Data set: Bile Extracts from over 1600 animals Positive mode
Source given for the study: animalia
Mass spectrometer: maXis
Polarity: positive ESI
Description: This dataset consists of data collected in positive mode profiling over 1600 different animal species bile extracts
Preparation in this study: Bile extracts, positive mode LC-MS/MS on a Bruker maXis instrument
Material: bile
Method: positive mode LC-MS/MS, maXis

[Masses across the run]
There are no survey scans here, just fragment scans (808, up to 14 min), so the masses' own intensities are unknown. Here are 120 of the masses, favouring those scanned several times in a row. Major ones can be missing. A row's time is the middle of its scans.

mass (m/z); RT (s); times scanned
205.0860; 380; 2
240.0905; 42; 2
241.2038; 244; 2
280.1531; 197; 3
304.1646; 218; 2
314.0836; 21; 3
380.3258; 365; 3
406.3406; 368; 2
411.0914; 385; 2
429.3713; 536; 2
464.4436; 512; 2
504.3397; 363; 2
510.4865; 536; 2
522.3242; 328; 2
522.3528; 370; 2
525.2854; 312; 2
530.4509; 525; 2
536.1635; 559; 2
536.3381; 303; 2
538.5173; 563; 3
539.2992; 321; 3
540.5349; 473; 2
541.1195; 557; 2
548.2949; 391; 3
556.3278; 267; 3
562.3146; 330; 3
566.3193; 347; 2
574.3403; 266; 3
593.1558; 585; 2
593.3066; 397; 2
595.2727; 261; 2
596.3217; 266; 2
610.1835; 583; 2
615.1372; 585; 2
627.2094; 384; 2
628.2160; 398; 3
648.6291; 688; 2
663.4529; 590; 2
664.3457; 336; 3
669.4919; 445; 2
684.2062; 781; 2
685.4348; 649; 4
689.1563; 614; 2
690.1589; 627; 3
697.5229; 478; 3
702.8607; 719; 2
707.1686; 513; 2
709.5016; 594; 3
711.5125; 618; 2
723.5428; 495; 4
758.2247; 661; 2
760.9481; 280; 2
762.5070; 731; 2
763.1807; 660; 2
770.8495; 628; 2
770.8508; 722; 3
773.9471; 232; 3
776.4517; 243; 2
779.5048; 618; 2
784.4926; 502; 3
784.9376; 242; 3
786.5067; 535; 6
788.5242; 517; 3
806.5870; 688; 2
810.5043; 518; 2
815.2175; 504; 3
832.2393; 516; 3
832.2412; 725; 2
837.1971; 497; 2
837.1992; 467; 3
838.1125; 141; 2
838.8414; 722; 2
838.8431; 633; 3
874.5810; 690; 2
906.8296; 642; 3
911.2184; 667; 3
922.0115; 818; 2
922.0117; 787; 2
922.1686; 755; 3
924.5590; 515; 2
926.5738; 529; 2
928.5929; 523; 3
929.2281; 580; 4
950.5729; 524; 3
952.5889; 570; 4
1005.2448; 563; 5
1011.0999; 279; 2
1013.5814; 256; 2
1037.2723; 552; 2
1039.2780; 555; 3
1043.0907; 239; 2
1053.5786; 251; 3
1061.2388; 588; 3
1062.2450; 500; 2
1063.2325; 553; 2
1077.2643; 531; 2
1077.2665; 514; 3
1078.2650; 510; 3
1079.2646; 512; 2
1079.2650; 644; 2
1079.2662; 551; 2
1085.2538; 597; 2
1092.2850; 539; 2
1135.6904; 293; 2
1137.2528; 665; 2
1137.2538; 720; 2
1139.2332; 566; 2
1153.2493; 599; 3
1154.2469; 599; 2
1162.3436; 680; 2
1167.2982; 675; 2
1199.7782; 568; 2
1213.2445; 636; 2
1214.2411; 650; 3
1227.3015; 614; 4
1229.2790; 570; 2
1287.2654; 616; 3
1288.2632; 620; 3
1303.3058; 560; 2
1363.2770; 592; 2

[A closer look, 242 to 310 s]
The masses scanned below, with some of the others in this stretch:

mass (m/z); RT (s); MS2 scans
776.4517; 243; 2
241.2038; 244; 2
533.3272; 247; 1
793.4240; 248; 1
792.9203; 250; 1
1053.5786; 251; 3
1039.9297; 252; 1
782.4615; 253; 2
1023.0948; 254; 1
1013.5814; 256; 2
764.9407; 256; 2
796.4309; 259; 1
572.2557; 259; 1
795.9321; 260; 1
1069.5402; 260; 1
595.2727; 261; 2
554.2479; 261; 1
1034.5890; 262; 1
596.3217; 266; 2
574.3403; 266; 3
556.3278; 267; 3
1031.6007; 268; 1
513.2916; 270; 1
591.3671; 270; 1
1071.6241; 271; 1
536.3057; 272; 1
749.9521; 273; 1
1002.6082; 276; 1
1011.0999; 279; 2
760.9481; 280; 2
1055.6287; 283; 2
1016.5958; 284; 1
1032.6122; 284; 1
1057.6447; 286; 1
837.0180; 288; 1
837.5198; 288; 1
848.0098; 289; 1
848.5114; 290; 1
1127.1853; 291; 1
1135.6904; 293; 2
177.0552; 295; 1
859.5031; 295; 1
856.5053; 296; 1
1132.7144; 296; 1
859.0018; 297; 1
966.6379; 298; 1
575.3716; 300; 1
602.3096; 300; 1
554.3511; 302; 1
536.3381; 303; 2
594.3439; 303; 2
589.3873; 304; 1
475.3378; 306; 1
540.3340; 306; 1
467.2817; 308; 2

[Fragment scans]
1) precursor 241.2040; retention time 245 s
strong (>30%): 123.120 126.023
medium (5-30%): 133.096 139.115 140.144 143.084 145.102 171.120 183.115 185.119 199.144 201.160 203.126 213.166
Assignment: Low-mass fragments fit 140.144 C9H18N+. Formula: undetermined. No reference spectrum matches.

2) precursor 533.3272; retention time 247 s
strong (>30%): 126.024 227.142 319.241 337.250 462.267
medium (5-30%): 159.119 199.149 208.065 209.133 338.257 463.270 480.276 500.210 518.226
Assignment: Tentatively CC(CC(O)C(=O)NCCS(=O)(=O)O)C1CCC2C3C(O)CC4CC(O)CCC4(C)C3CCC12C or a related isomer (C26H45NO7S, [M+NH4]+). This scan alone may not settle the call.
Ranked candidates for C26H45NO7S [M+NH4]+:
  25% CC(CC(O)C(=O)NCCS(=O)(=O)O)C1CCC2C3C(O)CC4CC(O)CCC4(C)C3CCC12C
  75% not listed
Fragment ions:
  480.276: C26H42NO5S+
  462.267: C26H40NO4S+
  337.250: C19H33N2O3+
  227.142: C16H19O+
  208.065: C7H14NO4S+
  199.149: C15H19+
  126.024: C5H6N2S+•

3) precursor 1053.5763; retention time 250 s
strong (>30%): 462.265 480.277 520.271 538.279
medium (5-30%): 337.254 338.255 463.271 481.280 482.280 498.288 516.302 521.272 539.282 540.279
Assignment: Elutes with scan 2, and the two masses fit one molecule, C26H45NO7S, as [M+NH4]+ there and [2M+Na]+ here. So this ion is probably C52H90N2NaO14S2+.

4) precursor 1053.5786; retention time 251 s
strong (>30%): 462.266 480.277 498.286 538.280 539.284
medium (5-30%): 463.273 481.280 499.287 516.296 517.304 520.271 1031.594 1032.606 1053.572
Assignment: Elutes with scan 2, and the two masses fit one molecule, C26H45NO7S, as [M+NH4]+ there and [2M+Na]+ here. That would make the ion C52H90N2NaO14S2+.

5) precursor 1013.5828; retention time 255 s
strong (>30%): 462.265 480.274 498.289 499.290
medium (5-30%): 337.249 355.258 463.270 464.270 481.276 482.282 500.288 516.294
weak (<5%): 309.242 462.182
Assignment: Ion formula probably C52H89N2O13S2+. This ion alone may not settle the call.
Fragment ions:
  355.258: C19H35N2O4+
  337.249: C19H33N2O3+
  309.242: C19H33O3+

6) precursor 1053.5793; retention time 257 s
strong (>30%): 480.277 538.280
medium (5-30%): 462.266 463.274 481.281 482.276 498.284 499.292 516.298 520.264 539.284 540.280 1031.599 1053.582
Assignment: Elutes with scan 2, and together they fit one molecule, C26H45NO7S, as [M+NH4]+ there and [2M+Na]+ here. That would make the ion C52H90N2NaO14S2+.

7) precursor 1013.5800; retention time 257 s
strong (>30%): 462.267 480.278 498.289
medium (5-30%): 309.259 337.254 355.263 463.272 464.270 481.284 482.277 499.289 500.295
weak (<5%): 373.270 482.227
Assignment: Ion formula probably C52H89N2O13S2+. This ion alone may not settle the call.
Fragment ions:
  464.270: C22H42NO7S+
  355.263: C24H35O2+
  309.259: C23H33+

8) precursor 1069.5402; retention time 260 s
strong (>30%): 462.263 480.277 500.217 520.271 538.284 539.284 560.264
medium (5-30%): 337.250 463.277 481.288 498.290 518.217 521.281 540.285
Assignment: The ion is C52H90KN2O14S2+. This ion alone may not settle the call.

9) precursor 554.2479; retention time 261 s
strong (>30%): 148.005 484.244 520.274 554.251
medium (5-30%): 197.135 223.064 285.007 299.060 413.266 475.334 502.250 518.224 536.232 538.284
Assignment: Ion formula probably C29H36N3O8+. This scan alone may not settle the call.

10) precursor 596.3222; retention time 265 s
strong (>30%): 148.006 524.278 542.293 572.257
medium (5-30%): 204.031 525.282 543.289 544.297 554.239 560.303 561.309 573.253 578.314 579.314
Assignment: C29H51NNaO8S+; most likely C29H51NO8S as [M+Na]+. No structure assigned. Class: Steroids and steroid derivatives.
Fragment ions:
  578.314: C29H49NNaO7S+
  148.006: C4H6NO3S+

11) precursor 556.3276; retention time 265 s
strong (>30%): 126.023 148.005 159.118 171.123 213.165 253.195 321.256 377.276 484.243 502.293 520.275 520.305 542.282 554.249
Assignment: The ion is C29H50NO7S+. Class: Steroids and steroid derivatives.
Fragment ions:
  253.195: C19H25+
  213.165: C16H21+
  159.118: C12H15+
  126.023: C2H8NO3S+

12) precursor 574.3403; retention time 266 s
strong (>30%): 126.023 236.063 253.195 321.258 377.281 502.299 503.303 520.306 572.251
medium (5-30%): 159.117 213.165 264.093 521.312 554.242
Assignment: Appears at about the same time as scan 10, and together they fit one molecule, C29H51NO8S, as [M+Na]+ there and [M+H]+ here. [M+H]+ of C29H51NO8S; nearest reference OC1CCC2(C)C(C1)CC(O)C1C2CC(O)C2(C)C(C(C)CCC(O)C(C)C(=O)NCCS(=O)(=O)O)CCC12, or a close isomer.
Fragment ions:
  502.299: C29H44NO4S+
  253.195: C19H25+
  213.165: C16H21+
  159.117: C12H15+
  126.023: C2H8NO3S+

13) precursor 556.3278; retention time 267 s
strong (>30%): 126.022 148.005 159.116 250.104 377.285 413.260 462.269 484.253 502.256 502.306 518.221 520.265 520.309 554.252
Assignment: Ion formula probably C29H50NO7S+. Class: Steroids and steroid derivatives.
Fragment ions:
  520.309: C29H46NO5S+
  484.253: C25H40O7S+•
  462.269: C26H40NO4S+
  413.260: C19H41O7S+
  126.022: C2H8NO3S+

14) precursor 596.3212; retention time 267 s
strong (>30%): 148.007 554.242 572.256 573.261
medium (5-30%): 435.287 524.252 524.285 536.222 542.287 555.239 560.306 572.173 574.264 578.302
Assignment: Appears at about the same time as scan 12, and the two masses fit one molecule, C29H51NO8S, as [M+H]+ there and [M+Na]+ here. The ion is then C29H51NNaO8S+.

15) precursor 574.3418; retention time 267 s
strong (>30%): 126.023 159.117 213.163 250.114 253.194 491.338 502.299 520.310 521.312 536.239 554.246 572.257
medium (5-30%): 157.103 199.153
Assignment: Elutes with scan 10, and together they fit one molecule, C29H51NO8S, as [M+Na]+ there and [M+H]+ here. So this ion is probably C29H52NO8S+.
Fragment ions:
  521.312: C26H49O8S+
  520.310: C29H46NO5S+
  502.299: C29H44NO4S+
  253.194: C19H25+
  213.163: C16H21+
  199.153: C12H23S+
  159.117: C12H15+
  157.103: C12H13+
  126.023: C2H8NO3S+

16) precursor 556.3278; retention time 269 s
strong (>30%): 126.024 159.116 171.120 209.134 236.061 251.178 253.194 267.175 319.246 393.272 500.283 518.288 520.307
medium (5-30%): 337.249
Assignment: Ion formula probably C29H50NO7S+. Class: Steroids and steroid derivatives.
Fragment ions:
  520.307: C29H46NO5S+
  319.246: C21H35S+
  267.175: C19H23O+
  253.194: C19H25+
  251.178: C19H23+
  236.061: C8H14NO5S+
  209.134: C16H17+
  171.120: C10H19S+
  159.116: C12H15+

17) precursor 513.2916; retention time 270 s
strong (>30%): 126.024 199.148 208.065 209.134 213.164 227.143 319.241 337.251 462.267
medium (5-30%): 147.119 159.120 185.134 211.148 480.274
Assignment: Formula: undetermined. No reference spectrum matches.

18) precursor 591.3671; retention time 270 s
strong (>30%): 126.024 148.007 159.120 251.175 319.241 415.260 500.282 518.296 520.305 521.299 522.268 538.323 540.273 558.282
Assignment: Comes out with scan 12, and together they fit one molecule, C29H51NO8S, as [M+H]+ there and [M+NH4]+ here. The ion is then C29H55N2O8S+.
Fragment ions:
  538.323: C29H48NO6S+
  518.296: C26H46O8S+•
  500.282: C26H44O7S+•
  415.260: C21H37NO7+•
  251.175: C14H23N2O2+
  159.120: C9H19S+
  148.007: C4H6NO3S+
  126.024: C5H6N2S+•

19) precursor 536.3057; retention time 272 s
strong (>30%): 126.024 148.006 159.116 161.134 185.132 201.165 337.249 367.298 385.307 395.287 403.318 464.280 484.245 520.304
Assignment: Ion formula probably C29H46NO6S+. This scan alone may not settle the call.
Fragment ions:
  464.280: C29H38NO4+
  395.287: C23H41NO2S+•
  367.298: C26H39O+
  201.165: C15H21+
  185.132: C14H17+
  159.116: C12H15+
  148.006: C4H6NO3S+

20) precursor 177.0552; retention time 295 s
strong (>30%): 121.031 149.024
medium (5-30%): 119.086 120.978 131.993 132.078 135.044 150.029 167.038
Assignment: Tentatively Monoethyl phthalate, CCOC(=O)c1ccccc1C(=O)O (C10H10O4, [M+H-H2O]+). This scan alone may not settle the call.
Ranked candidates for C10H10O4 [M+H-H2O]+:
  50% Monoethyl phthalate, CCOC(=O)c1ccccc1C(=O)O
  50% not listed
Fragment ions:
  149.024: C8H5O3+
  135.044: C8H7O2+

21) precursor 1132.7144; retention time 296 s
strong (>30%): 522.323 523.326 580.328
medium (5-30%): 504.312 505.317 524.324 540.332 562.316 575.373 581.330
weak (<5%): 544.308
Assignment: The ion is C58H106N3O14S2+. This ion alone may not settle the call. Much of the strong signal is not assigned to this ion.

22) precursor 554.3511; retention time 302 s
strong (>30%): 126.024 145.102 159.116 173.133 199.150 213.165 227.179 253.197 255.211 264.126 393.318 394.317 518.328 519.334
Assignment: Low-mass fragments fit 173.133 C13H17+, 145.102 C11H13+. Formula: undetermined. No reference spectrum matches. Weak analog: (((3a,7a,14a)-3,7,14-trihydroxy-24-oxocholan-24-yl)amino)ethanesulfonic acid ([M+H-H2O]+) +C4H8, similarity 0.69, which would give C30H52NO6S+.

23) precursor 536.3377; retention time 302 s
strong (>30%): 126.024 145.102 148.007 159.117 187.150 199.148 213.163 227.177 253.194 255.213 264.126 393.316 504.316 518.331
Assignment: The ion is C30H50NO5S+. Class: Steroids and steroid derivatives.
Fragment ions:
  518.331: C30H48NO4S+
  504.316: C29H46NO4S+
  393.316: C28H41O+
  264.126: C11H22NO4S+
  253.194: C19H25+
  213.163: C16H21+
  199.148: C15H19+
  159.117: C12H15+
  148.007: C4H6NO3S+
  145.102: C11H13+

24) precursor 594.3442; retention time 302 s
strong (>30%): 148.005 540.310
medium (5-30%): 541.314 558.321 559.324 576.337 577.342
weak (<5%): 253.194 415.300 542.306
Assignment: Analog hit: (((3a,7a,14a)-3,7,14-trihydroxy-24-oxocholan-24-yl)amino)ethanesulfonic acid | CC(CCC(=O)NCCS(=O)(=O)O)C1CCC2(O)C3C(O)CC4CC(O)CCC4(C)C3CCC12C | [M+Na]+ | delta +56.0626 | +C4H8. Formula C30H53NO7S, [M+Na]+. The formula is firmer than the structure.
Fragment ions:
  148.005: C2H7NNaO3S+

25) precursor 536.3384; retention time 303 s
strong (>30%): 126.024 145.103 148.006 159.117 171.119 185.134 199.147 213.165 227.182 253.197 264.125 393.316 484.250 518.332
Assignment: The ion is C30H50NO5S+. Class: Steroids and steroid derivatives.
Fragment ions:
  518.332: C30H48NO4S+
  253.197: C19H25+
  227.182: C14H27S+
  213.165: C16H21+
  199.147: C15H19+
  185.134: C14H17+
  171.119: C10H19S+
  159.117: C12H15+
  148.006: C4H6NO3S+
  145.103: C11H13+

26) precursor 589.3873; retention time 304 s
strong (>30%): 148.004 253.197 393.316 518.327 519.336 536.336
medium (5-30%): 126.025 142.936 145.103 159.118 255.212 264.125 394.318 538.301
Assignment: Comes out with scan 24, and the two masses fit one molecule, C30H53NO7S, as [M+Na]+ there and [M+NH4]+ here. So this ion is probably C30H57N2O7S+.
Fragment ions:
  519.336: C27H51O7S+
  264.125: C14H18NO4+
  255.212: C19H27+
  253.197: C19H25+
  159.118: C12H15+
  145.103: C11H13+
  126.025: C5H6N2S+•

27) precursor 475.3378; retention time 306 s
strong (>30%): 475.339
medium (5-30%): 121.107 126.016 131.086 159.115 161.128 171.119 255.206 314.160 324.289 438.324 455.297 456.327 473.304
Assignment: The ion is C27H48NaO5+. This ion alone may not settle the call.

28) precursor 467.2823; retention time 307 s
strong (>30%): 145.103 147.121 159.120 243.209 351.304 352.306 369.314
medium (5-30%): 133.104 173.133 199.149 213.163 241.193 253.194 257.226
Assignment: C26H43O5S+; most likely C26H46O7S as [M+H-2H2O]+. No structure assigned.
Fragment ions:
  369.314: C26H41O+
  257.226: C19H29+
  253.194: C19H25+
  243.209: C18H27+
  213.163: C16H21+
  199.149: C15H19+
  173.133: C13H17+
  159.120: C9H19S+
  147.121: C8H19S+
  145.103: C11H13+
  133.104: C7H17S+

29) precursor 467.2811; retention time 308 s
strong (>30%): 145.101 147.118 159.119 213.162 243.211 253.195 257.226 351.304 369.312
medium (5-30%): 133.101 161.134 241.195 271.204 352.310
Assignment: The ion is C26H43O5S+. This scan alone may not settle the call.
Fragment ions:
  271.204: C19H27O+
  257.226: C19H29+
  253.195: C19H25+
  243.211: C18H27+
  241.195: C18H25+
  147.118: C11H15+
  145.101: C11H13+
  133.101: C10H13+

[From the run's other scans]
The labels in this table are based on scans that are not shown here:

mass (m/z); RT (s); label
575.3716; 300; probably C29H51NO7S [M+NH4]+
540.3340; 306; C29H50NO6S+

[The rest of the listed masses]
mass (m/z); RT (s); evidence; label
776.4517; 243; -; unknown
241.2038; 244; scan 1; unknown
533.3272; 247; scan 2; tentatively CC(CC(O)C(=O)NCCS(=O)(=O)O)C1CCC2C3C(O)CC4CC(O)CCC4(C)C3CCC12C or an isomer, C26H45NO7S [M+NH4]+
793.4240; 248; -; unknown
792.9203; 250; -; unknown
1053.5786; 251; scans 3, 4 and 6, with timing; probably [2M+Na]+ of the molecule that gives 533.3272 (C26H45NO7S)
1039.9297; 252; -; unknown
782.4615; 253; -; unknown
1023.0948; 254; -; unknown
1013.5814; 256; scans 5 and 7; tentatively C52H89N2O13S2+
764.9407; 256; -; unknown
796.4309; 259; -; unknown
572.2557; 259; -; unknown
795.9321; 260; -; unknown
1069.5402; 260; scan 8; probably C52H90KN2O14S2+
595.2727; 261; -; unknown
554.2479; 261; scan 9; tentatively C29H36N3O8+
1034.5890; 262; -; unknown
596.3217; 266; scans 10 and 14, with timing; probably [M+Na]+ of the molecule that gives 574.3403 (C29H51NO8S)
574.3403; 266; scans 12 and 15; tentatively CC(CCC(O)C(C)C(=O)NCCS(=O)(=O)O)C1CCC2C3C(O)CC4CC(O)CCC4(C)C3CC(O)C12C or an isomer, C29H51NO8S [M+H]+
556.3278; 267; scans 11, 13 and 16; C29H50NO7S+
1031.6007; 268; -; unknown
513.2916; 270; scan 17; unknown
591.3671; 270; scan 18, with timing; probably [M+NH4]+ of the molecule that gives 574.3403 (C29H51NO8S)
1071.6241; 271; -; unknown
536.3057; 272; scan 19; tentatively C29H46NO6S+
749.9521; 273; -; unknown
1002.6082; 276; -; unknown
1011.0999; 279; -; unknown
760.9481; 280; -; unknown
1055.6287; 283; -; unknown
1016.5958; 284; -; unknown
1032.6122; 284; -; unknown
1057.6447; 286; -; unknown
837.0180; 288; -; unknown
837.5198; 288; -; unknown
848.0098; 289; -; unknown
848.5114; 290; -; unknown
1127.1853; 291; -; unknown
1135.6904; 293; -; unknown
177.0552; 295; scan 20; tentatively Monoethyl phthalate, C10H10O4 [M+H-H2O]+, usually a lab contaminant
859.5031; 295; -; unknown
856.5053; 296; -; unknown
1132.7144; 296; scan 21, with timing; probably [2M+NH4]+ of the molecule that gives 575.3716 (C29H51NO7S)
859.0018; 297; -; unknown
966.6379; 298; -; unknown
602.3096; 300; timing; probably [M+2Na-H]+ of the molecule that gives 575.3716 (C29H51NO7S)
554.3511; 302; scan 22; unknown
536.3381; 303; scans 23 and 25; C30H50NO5S+
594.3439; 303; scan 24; probably C30H53NO7S [M+Na]+
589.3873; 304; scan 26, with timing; probably [M+NH4]+ of the molecule that gives 594.3439 (C30H53NO7S)
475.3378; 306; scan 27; probably C27H48NaO5+
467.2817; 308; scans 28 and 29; probably C26H46O7S [M+H-2H2O]+

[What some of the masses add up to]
- At 247 s, 2 masses probably come from one molecule, tentatively CC(CC(O)C(=O)NCCS(=O)(=O)O)C1CCC2C3C(O)CC4CC(O)CCC4(C)C3CCC12C or an isomer (C26H45NO7S): 533.3272 [M+NH4]+ and 1053.5786 [2M+Na]+.
- At 266 s, 3 masses probably come from one molecule, tentatively CC(CCC(O)C(C)C(=O)NCCS(=O)(=O)O)C1CCC2C3C(O)CC4CC(O)CCC4(C)C3CC(O)C12C or an isomer (C29H51NO8S): 574.3403 [M+H]+, 596.3217 [M+Na]+ and 591.3671 [M+NH4]+.
- At 300 s, 3 masses probably come from one molecule, C29H51NO7S: 575.3716 [M+NH4]+, 602.3096 [M+2Na-H]+ and 1132.7144 [2M+NH4]+.
- At 303 s, 2 masses probably come from one molecule, C30H53NO7S: 594.3439 [M+Na]+ and 589.3873 [M+NH4]+.